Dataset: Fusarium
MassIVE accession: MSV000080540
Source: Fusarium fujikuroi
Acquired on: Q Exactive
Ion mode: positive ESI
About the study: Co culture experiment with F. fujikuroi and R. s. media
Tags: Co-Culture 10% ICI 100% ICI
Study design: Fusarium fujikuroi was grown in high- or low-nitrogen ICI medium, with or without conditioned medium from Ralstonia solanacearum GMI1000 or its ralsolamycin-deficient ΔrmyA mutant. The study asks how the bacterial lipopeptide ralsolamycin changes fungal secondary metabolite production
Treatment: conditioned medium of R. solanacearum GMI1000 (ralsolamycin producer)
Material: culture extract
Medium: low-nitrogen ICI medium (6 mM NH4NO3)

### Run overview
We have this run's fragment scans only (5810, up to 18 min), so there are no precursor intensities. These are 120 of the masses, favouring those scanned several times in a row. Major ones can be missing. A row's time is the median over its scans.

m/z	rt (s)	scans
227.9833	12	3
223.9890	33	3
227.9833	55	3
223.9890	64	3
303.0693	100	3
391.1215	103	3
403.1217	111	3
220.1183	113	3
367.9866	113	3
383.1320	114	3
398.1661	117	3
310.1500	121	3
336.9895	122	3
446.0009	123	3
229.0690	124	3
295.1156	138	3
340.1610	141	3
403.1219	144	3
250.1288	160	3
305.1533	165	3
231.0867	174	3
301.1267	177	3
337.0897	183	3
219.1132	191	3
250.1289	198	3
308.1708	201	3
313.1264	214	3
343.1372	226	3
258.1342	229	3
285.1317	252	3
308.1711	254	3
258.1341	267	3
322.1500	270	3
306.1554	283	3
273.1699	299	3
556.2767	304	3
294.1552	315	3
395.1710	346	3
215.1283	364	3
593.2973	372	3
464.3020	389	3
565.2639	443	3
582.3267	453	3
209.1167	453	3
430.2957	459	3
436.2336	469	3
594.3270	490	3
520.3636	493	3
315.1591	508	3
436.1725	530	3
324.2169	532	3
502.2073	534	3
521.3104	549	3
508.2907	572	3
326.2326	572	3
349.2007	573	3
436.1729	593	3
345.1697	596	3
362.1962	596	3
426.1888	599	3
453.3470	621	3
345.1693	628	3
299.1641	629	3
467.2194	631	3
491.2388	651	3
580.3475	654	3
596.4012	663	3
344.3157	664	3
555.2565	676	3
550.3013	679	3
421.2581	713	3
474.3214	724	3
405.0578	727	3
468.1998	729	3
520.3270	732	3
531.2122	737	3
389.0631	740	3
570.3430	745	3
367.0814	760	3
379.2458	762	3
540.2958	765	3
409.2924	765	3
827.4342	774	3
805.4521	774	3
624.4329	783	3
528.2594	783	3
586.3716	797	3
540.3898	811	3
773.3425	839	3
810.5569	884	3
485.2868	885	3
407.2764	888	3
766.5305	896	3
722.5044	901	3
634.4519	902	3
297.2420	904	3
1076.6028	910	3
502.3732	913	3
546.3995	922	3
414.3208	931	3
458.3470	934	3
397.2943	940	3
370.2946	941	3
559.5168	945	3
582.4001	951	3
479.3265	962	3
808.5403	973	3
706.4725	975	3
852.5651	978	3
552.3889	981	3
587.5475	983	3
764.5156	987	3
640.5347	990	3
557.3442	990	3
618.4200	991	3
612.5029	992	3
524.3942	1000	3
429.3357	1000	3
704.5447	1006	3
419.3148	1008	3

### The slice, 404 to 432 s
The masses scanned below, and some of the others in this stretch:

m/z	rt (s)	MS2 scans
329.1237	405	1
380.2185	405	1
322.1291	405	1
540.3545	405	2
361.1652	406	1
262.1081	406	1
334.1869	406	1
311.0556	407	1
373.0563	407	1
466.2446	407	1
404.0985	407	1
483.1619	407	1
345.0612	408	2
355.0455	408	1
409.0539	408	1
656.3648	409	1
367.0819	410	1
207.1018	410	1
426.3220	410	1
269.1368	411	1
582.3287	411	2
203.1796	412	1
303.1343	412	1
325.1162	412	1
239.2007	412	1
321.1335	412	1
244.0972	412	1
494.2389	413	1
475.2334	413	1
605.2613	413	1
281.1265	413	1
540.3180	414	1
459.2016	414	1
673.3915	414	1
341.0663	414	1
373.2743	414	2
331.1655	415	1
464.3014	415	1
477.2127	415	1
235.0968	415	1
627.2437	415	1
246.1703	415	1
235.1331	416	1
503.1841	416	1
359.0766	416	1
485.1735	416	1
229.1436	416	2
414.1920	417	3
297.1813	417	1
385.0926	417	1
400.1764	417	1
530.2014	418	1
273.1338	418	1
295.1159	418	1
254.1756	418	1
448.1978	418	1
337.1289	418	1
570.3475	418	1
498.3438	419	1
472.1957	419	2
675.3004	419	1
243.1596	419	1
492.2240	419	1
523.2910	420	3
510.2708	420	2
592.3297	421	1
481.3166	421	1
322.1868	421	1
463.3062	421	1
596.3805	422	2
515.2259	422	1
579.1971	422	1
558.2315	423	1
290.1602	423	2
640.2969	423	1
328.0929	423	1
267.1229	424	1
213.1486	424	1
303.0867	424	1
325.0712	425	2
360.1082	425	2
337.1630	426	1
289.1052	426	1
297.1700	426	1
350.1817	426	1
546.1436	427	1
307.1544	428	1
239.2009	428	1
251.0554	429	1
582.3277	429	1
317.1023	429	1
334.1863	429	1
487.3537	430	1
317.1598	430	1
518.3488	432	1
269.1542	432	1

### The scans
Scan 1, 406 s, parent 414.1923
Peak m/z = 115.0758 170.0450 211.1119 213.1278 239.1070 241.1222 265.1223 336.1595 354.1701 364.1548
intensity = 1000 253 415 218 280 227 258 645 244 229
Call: Reads as calcium adduct ion (CaC17H32N3O6+). (p = 0.58)

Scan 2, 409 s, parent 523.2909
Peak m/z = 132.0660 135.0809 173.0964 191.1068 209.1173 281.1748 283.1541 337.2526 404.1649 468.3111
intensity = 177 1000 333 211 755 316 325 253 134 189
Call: Fragments with one fitting formula: 132.0660 C5H10NO3+. Ranked ion formulas (unconfirmed): C29H39N4O5+ 0.08. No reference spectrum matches.

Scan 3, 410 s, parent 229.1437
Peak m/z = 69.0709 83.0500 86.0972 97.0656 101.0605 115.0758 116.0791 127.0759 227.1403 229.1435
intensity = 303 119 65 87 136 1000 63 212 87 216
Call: Tentative composition C12H21O4+. Another ion of the same compound would help confirm this. (p = 0.50).
Assigned peaks: 69.0709 C5H9+; 83.0500 C5H7O+; 97.0656 C6H9O+; 101.0605 C5H9O2+; 115.0758 C6H11O2+; 127.0759 C7H11O2+

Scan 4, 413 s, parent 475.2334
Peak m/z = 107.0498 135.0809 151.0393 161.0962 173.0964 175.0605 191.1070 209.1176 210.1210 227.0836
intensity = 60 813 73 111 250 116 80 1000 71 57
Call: Fragments with one fitting formula: 107.0498 C7H7O+. Formula: undetermined. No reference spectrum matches.

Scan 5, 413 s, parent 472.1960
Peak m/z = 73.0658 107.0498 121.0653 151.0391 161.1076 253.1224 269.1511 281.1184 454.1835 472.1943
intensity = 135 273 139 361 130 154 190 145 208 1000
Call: Fragments with one fitting formula: 161.1076 C10H13N2+, 107.0498 C7H7O+, 73.0658 C4H9O+. Ranked ion formulas (unconfirmed): C23H31NNaO8+ 0.10. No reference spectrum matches.

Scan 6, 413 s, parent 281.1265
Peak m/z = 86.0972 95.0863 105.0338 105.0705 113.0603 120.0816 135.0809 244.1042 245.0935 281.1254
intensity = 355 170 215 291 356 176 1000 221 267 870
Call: Fragments with one fitting formula: 120.0816 C8H10N+, 113.0603 C6H9O2+, 105.0705 C8H9+, 95.0863 C7H11+, 86.0972 C5H12N+. Formula: undetermined. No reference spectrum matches.

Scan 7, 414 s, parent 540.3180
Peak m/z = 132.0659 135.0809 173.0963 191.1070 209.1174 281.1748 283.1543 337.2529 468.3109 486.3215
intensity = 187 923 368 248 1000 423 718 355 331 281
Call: Fragments with one fitting formula: 132.0659 C5H10NO3+. Formula: undetermined. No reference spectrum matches.

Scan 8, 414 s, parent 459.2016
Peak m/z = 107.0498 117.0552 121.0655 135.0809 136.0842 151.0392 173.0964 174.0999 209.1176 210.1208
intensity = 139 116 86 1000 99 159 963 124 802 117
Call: Tentative composition C25H31O8+. Another ion of the same compound would help confirm this. (p = 0.89).
Assigned peaks: 107.0498 C7H7O+; 117.0552 C5H9O3+; 151.0392 C8H7O3+; 173.0964 C12H13O+; 209.1176 C12H17O3+

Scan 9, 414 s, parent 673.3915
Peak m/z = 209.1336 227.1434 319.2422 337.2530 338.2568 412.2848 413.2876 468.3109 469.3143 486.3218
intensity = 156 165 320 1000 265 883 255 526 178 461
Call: Formula: undetermined. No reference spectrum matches.

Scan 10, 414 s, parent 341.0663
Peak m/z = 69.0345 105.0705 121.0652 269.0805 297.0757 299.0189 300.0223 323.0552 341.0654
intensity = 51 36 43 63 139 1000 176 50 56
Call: Tentative composition C18H13O7+. (p = 0.51).
Assigned peaks: 69.0345 C4H5O+; 269.0805 C16H13O4+; 297.0757 C17H13O5+; 323.0552 C18H11O6+; 341.0654 C18H13O7+ (precursor)

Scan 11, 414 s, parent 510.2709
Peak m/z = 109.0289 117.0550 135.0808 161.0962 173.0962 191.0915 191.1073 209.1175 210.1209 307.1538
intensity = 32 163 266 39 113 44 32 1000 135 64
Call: C26H40NO9+; most likely C26H36O9 as [M+NH4]+. No structure assigned. (p = 0.77). Likely class: Benzene and substituted derivatives.
Assigned peaks: 117.0550 C5H9O3+; 173.0962 C12H13O+; 191.0915 C8H15O5+; 209.1175 C12H17O3+; 307.1538 C17H23O5+

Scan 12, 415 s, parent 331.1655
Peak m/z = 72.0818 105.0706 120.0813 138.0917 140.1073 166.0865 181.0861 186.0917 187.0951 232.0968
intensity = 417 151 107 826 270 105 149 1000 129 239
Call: Ion formula C18H23N2O4+; adduct and structure open. (p = 1.00). Likely class: Carboxylic acids and derivatives.
Assigned peaks: 72.0818 C4H10N+; 105.0706 C8H9+; 120.0813 C8H10N+; 138.0917 C8H12NO+; 140.1073 C8H14NO+; 166.0865 C9H12NO2+; 181.0861 C10H13O3+; 186.0917 C12H12NO+; 232.0968 C13H14NO3+

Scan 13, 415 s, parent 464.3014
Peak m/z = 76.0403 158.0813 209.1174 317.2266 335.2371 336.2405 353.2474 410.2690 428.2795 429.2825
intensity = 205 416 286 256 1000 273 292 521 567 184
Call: Ion formula C26H42NO6+; adduct and structure open. (p = 0.93). Likely class: Steroids and steroid derivatives.
Assigned peaks: 76.0403 C2H6NO2+; 158.0813 C7H12NO3+; 209.1174 C12H17O3+; 317.2266 C24H29+; 335.2371 C24H31O+; 353.2474 C24H33O2+; 410.2690 C26H36NO3+; 428.2795 C26H38NO4+

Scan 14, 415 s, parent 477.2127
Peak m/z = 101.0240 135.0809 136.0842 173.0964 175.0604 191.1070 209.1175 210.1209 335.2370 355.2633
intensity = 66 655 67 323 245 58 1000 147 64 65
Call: C25H33O9+; most likely C25H32O9 as [M+H]+. No structure assigned. (p = 0.94). Likely class: Benzene and substituted derivatives.
Ranked candidates for C25H32O9 [M+H]+: CC(C)(c1ccc(OCC(O)CO)cc1)c1ccc(OCC(O)COC(=O)CCC(=O)O)cc1 (in silico) (16%); not listed (84%)
Assigned peaks: 101.0240 C4H5O3+; 173.0964 C12H13O+; 175.0604 C7H11O5+; 191.1070 C12H15O2+; 209.1175 C12H17O3+

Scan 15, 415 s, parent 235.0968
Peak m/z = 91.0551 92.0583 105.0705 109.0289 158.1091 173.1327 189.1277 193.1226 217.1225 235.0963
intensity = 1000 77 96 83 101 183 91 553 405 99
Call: Ion formula C13H15O4+; adduct and structure open. This scan alone may not settle the call. Much of the strong signal is not assigned to this ion.

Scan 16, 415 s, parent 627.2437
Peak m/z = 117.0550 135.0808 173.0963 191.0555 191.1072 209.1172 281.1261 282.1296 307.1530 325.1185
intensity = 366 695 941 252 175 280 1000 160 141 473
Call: Fragments with one fitting formula: 117.0550 C5H9O3+. Formula: undetermined. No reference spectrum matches.

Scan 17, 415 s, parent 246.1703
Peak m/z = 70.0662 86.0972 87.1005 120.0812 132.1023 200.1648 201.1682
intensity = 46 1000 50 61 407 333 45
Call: Ion formula C12H24NO4+; adduct and structure open. (p = 1.00). Likely class: Carboxylic acids and derivatives.
Assigned peaks: 70.0662 C4H8N+; 86.0972 C5H12N+; 120.0812 C8H10N+; 132.1023 C6H14NO2+; 200.1648 C11H22NO2+

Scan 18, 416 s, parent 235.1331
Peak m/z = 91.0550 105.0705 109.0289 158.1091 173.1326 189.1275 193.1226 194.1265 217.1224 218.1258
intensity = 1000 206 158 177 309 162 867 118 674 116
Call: Ion formula C14H19O3+; adduct and structure open. (p = 1.00).
Assigned peaks: 91.0550 C7H7+; 105.0705 C8H9+; 109.0289 C6H5O2+; 158.1091 C12H14+•; 173.1326 C13H17+; 189.1275 C13H17O+; 193.1226 C12H17O2+; 217.1224 C14H17O2+

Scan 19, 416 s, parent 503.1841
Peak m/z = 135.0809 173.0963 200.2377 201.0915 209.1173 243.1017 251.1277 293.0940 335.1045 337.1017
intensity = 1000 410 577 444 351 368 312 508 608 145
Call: Ranked ion formulas (unconfirmed): C25H31N2O7S+ 0.35. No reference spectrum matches.

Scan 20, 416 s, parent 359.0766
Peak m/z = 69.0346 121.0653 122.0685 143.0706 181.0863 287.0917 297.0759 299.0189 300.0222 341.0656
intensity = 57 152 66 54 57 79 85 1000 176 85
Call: Fragments with one fitting formula: 69.0346 C4H5O+. Formula: undetermined. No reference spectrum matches.

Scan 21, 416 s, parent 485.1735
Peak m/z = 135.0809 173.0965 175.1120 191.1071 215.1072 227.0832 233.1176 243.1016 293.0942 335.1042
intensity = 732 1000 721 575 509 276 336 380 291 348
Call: Ranked ion formulas (unconfirmed): C25H29N2O6S+ 0.18. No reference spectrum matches.

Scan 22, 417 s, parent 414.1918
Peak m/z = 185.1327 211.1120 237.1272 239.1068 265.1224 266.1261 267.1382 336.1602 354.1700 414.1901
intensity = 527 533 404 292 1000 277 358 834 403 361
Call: Ion formula C23H28NO6+; adduct and structure open. (p = 1.00).
Ranked candidates for C23H29NO7 [M+H-H2O]+: Fusarin F, CC=C(C=C(C)C=C(C)C=CC=C(C)C(=O)C1(O)C(=O)NC2(CCO)OC21)C(=O)OC (10%); not listed (90%)
Assigned peaks: 185.1327 C14H17+; 211.1120 C15H15O+; 237.1272 C17H17O+; 239.1068 C16H15O2+; 265.1224 C18H17O2+; 267.1382 C18H19O2+; 336.1602 C21H22NO3+; 354.1700 C21H24NO4+; 414.1901 C23H28NO6+ (precursor)

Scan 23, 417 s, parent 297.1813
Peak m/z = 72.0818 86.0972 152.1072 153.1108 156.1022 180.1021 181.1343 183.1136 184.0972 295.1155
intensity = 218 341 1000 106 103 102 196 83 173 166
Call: Tentative composition C15H25N2O4+. This spectrum alone may not be enough to confirm it. (p = 0.71).
Assigned peaks: 72.0818 C4H10N+; 86.0972 C5H12N+; 152.1072 C9H14NO+; 156.1022 C8H14NO2+; 180.1021 C10H14NO2+; 181.1343 C10H17N2O+; 183.1136 C9H15N2O2+; 184.0972 C9H14NO3+

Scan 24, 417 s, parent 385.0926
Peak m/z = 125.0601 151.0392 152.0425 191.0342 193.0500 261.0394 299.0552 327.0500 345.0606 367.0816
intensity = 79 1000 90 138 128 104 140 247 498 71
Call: C20H17O8+; most likely C20H16O8 as [M+H]+. No structure assigned. (p = 0.95). Likely class: Benzene and substituted derivatives.
Ranked candidates for C20H16O8 [M+H]+: SEK 15, Cc1cc(O)cc(O)c1C(=O)c1c(O)cc(O)cc1Cc1cc(O)cc(=O)o1 (18%); not listed (82%)
Assigned peaks: 125.0601 C7H9O2+; 151.0392 C8H7O3+; 191.0342 C10H7O4+; 193.0500 C10H9O4+; 261.0394 C13H9O6+; 299.0552 C16H11O6+; 327.0500 C17H11O7+; 345.0606 C17H13O8+; 367.0816 C20H15O7+

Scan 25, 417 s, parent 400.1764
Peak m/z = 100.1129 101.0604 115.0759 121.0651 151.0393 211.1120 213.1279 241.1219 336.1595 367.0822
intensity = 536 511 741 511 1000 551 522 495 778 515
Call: C22H26NO6+; most likely C22H25NO6 as [M+H]+. No structure assigned. (p = 0.75).
Assigned peaks: 100.1129 C6H14N+; 101.0604 C5H9O2+; 115.0759 C6H11O2+; 151.0393 C8H7O3+; 211.1120 C15H15O+; 213.1279 C15H17O+; 241.1219 C16H17O2+; 336.1595 C21H22NO3+

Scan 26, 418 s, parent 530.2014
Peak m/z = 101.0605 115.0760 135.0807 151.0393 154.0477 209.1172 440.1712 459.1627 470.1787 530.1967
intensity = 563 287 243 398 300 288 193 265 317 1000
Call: Fragments with one fitting formula: 115.0760 C6H11O2+, 101.0605 C5H9O2+. Formula: undetermined. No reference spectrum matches.

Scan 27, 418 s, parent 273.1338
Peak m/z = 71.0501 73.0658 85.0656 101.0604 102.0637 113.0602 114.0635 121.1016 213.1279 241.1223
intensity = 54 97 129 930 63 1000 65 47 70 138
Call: Ranked ion formulas (unconfirmed): C13H21O6+ 0.60; C14H17N4O2+ 0.11. The first would be C13H20O6 as [M+H]+. Assuming C13H21O6+: fragment formulas: 121.1016 C9H13+, 113.0602 C6H9O2+, 101.0604 C5H9O2+, 85.0656 C5H9O+, 73.0658 C4H9O+, 71.0501 C4H7O+. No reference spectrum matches.

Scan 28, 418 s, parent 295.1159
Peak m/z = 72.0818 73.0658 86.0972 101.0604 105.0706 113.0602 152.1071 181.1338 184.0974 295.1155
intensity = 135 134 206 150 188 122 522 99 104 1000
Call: Fragments with one fitting formula: 113.0602 C6H9O2+, 105.0706 C8H9+, 101.0604 C5H9O2+, 86.0972 C5H12N+, 73.0658 C4H9O+, 72.0818 C4H10N+. Formula: undetermined. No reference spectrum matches.

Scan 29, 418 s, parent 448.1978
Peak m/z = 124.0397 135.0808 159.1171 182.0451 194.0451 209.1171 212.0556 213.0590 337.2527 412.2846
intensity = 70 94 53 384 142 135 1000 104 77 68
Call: Fragments with one fitting formula: 159.1171 C12H15+, 124.0397 C6H6NO2+. Ranked ion formulas (unconfirmed): C23H30NO8+ 0.37; C20H34NO8S+ 0.09. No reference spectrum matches.

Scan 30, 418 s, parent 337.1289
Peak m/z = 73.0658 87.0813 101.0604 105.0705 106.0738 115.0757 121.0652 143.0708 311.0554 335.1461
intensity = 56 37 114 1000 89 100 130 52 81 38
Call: Fragments with one fitting formula: 143.0708 C7H11O3+, 105.0705 C8H9+, 101.0604 C5H9O2+, 73.0658 C4H9O+. Ranked ion formulas (unconfirmed): C18H17N4O3+ 0.48. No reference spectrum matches.

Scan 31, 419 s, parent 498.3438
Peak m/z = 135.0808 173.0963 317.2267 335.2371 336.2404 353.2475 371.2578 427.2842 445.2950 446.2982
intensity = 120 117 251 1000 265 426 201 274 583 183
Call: C27H48NO7+; most likely C27H44O7 as [M+NH4]+. No structure assigned. (p = 0.92). Likely class: Steroids and steroid derivatives.
Ranked candidates for C27H44O7 [M+NH4]+: CC(CCC(=O)OCC(O)CO)C1CCC2C3C(=O)CC4CC(O)CCC4(C)C3CC(O)C12C (in silico) (20%); not listed (80%)
Assigned peaks: 173.0963 C12H13O+; 335.2371 C24H31O+; 353.2475 C24H33O2+; 371.2578 C24H35O3+; 427.2842 C27H39O4+; 445.2950 C27H41O5+

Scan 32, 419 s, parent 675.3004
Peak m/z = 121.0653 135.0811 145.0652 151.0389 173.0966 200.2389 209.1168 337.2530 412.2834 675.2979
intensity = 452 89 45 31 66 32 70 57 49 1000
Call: Formula: undetermined. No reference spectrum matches.

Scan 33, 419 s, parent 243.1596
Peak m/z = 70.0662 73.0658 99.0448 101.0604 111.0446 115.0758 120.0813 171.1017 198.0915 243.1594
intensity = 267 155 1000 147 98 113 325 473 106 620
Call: Fragments with one fitting formula: 120.0813 C8H10N+, 115.0758 C6H11O2+, 111.0446 C6H7O2+, 101.0604 C5H9O2+, 99.0448 C5H7O2+, 73.0658 C4H9O+, 70.0662 C4H8N+. Formula: undetermined. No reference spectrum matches.

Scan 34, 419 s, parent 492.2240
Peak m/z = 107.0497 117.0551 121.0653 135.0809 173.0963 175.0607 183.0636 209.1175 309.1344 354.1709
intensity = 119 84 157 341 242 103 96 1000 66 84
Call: Fragments with one fitting formula: 117.0551 C5H9O3+, 107.0497 C7H7O+. Formula: undetermined. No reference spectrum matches.

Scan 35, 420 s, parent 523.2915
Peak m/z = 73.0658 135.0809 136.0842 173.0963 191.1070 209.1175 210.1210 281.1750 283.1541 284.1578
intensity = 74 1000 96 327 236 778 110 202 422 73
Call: Fragments with one fitting formula: 73.0658 C4H9O+. Ranked ion formulas (unconfirmed): C29H39N4O5+ 0.09. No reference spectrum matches.

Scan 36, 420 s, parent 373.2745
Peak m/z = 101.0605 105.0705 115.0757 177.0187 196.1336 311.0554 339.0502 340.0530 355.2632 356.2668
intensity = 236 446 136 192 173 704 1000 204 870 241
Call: Tentative composition C24H37O3+. Much of the strong signal is not assigned to this ion.

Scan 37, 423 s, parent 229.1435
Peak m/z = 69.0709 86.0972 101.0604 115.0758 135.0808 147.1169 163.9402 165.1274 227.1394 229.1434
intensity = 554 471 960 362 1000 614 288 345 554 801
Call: Precursor loses CH2O2 + H2O to 165.1274. Fragments with one fitting formula: 115.0758 C6H11O2+, 101.0604 C5H9O2+, 86.0972 C5H12N+, 69.0709 C5H9+. Formula: undetermined. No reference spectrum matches.

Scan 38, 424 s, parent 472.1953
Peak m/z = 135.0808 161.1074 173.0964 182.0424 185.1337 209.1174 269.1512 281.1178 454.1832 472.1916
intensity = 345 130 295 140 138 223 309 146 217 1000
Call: Fragments with one fitting formula: 161.1074 C10H13N2+. Ranked ion formulas (unconfirmed): C23H31NNaO8+ 0.15. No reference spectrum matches.

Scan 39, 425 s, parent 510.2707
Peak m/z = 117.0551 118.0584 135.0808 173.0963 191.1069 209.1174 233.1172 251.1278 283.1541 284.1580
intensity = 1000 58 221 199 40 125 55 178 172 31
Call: Tentative composition C26H40NO9+. (p = 0.73). Likely class: Benzene and substituted derivatives. This scan alone may not settle the call.
Assigned peaks: 117.0551 C5H9O3+; 173.0963 C12H13O+; 209.1174 C12H17O3+; 233.1172 C14H17O3+; 251.1278 C14H19O4+; 283.1541 C15H23O5+

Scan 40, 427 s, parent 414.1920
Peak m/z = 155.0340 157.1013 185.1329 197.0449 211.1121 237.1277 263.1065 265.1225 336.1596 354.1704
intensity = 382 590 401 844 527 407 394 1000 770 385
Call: Reads as calcium adduct ion (CaC17H32N3O6+). (p = 0.58)

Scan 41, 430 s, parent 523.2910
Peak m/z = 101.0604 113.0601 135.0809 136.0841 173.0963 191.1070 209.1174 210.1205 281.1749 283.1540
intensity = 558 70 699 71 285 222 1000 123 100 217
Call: Ranked ion formulas (unconfirmed): C28H43O9+ 0.70; C29H39N4O5+ 0.10. Assuming C28H43O9+: assigned ions: 283.1540 C15H23O5+, 281.1749 C16H25O4+, 209.1174 C12H17O3+, 191.1070 C12H15O2+, 173.0963 C12H13O+, 113.0601 C6H9O2+, 101.0604 C5H9O2+. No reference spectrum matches.

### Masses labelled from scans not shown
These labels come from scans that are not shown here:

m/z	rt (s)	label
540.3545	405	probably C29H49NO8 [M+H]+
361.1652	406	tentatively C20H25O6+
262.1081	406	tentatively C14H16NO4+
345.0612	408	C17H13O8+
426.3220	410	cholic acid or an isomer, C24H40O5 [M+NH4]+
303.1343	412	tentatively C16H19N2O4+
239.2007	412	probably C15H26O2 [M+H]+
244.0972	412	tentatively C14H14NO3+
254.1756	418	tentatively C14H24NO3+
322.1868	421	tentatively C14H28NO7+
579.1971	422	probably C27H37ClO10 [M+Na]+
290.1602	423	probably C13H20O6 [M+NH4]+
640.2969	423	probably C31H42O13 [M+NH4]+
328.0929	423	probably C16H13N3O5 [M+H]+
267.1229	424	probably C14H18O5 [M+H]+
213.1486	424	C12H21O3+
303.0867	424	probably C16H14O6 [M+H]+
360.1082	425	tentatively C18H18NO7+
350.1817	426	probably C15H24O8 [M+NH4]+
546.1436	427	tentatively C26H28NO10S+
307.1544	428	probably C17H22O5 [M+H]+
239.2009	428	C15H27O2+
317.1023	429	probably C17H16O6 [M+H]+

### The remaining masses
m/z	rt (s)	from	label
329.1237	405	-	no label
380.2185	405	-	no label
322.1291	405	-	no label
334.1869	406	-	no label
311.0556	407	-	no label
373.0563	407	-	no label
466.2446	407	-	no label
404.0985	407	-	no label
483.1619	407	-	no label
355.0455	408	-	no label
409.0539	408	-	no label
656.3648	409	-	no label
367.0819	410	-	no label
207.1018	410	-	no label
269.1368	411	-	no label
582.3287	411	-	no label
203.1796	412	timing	probably [M+H-2H2O]+ of the molecule that gives 239.2007 (C15H26O2)
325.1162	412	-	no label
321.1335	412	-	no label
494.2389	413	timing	probably [M+NH4]+ of the molecule that gives 477.2127 (C25H32O9)
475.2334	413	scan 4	no label
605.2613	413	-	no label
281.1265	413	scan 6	no label
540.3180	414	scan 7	no label
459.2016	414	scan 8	tentatively C25H31O8+
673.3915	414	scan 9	no label
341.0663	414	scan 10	tentatively C18H13O7+
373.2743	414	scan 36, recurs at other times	tentatively C24H37O3+ (the spectrum may be mixed) (perhaps background, or a peak's tail)
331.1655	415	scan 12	C18H23N2O4+
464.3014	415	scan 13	C26H42NO6+
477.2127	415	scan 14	probably C25H32O9 [M+H]+
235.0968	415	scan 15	probably C13H15O4+ (the spectrum may be mixed)
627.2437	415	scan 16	no label
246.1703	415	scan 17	C12H24NO4+
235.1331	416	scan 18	C14H19O3+
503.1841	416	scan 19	no label
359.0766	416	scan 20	no label
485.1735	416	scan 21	no label
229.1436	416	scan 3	tentatively C12H21O4+
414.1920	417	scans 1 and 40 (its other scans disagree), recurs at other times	probably a calcium adduct ion (perhaps background, or a peak's tail)
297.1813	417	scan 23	tentatively C15H25N2O4+
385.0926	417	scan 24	probably C20H16O8 [M+H]+
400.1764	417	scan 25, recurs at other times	probably C22H25NO6 [M+H]+ (perhaps background, or a peak's tail)
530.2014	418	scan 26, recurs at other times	no label (perhaps background, or a peak's tail)
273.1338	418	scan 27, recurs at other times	no label (perhaps background, or a peak's tail)
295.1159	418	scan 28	no label
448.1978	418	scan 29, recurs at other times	no label (perhaps background, or a peak's tail)
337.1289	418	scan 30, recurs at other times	no label (perhaps background, or a peak's tail)
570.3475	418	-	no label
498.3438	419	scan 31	probably C27H44O7 [M+NH4]+
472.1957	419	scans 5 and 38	no label
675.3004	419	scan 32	no label
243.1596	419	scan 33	no label
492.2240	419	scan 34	no label
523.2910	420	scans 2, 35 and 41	no label
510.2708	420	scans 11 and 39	probably C26H36O9 [M+NH4]+
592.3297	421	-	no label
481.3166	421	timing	probably [M+H]+ of the molecule that gives 498.3438 (C27H44O7)
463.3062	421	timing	probably [M+H-H2O]+ of the molecule that gives 498.3438 (C27H44O7)
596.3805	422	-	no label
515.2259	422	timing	probably [M+Na]+ of the molecule that gives 510.2708 (C26H36O9)
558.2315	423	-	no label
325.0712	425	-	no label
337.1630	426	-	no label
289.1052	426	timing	probably [M+Na]+ of the molecule that gives 267.1229 (C14H18O5)
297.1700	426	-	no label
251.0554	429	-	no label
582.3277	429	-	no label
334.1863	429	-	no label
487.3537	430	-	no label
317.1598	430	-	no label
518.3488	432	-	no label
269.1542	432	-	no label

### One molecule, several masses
- At 412 s, 2 masses probably come from one molecule, C15H26O2: 239.2007 [M+H]+ and 203.1796 [M+H-2H2O]+.
- At 415 s, 2 masses probably come from one molecule, C25H32O9: 477.2127 [M+H]+ and 494.2389 [M+NH4]+.
- At 419 s, 3 masses probably come from one molecule, C27H44O7: 498.3438 [M+NH4]+, 481.3166 [M+H]+ and 463.3062 [M+H-H2O]+.
- At 420 s, 2 masses probably come from one molecule, C26H36O9: 510.2708 [M+NH4]+ and 515.2259 [M+Na]+.
- At 424 s, 2 masses probably come from one molecule, C14H18O5: 267.1229 [M+H]+ and 289.1052 [M+Na]+.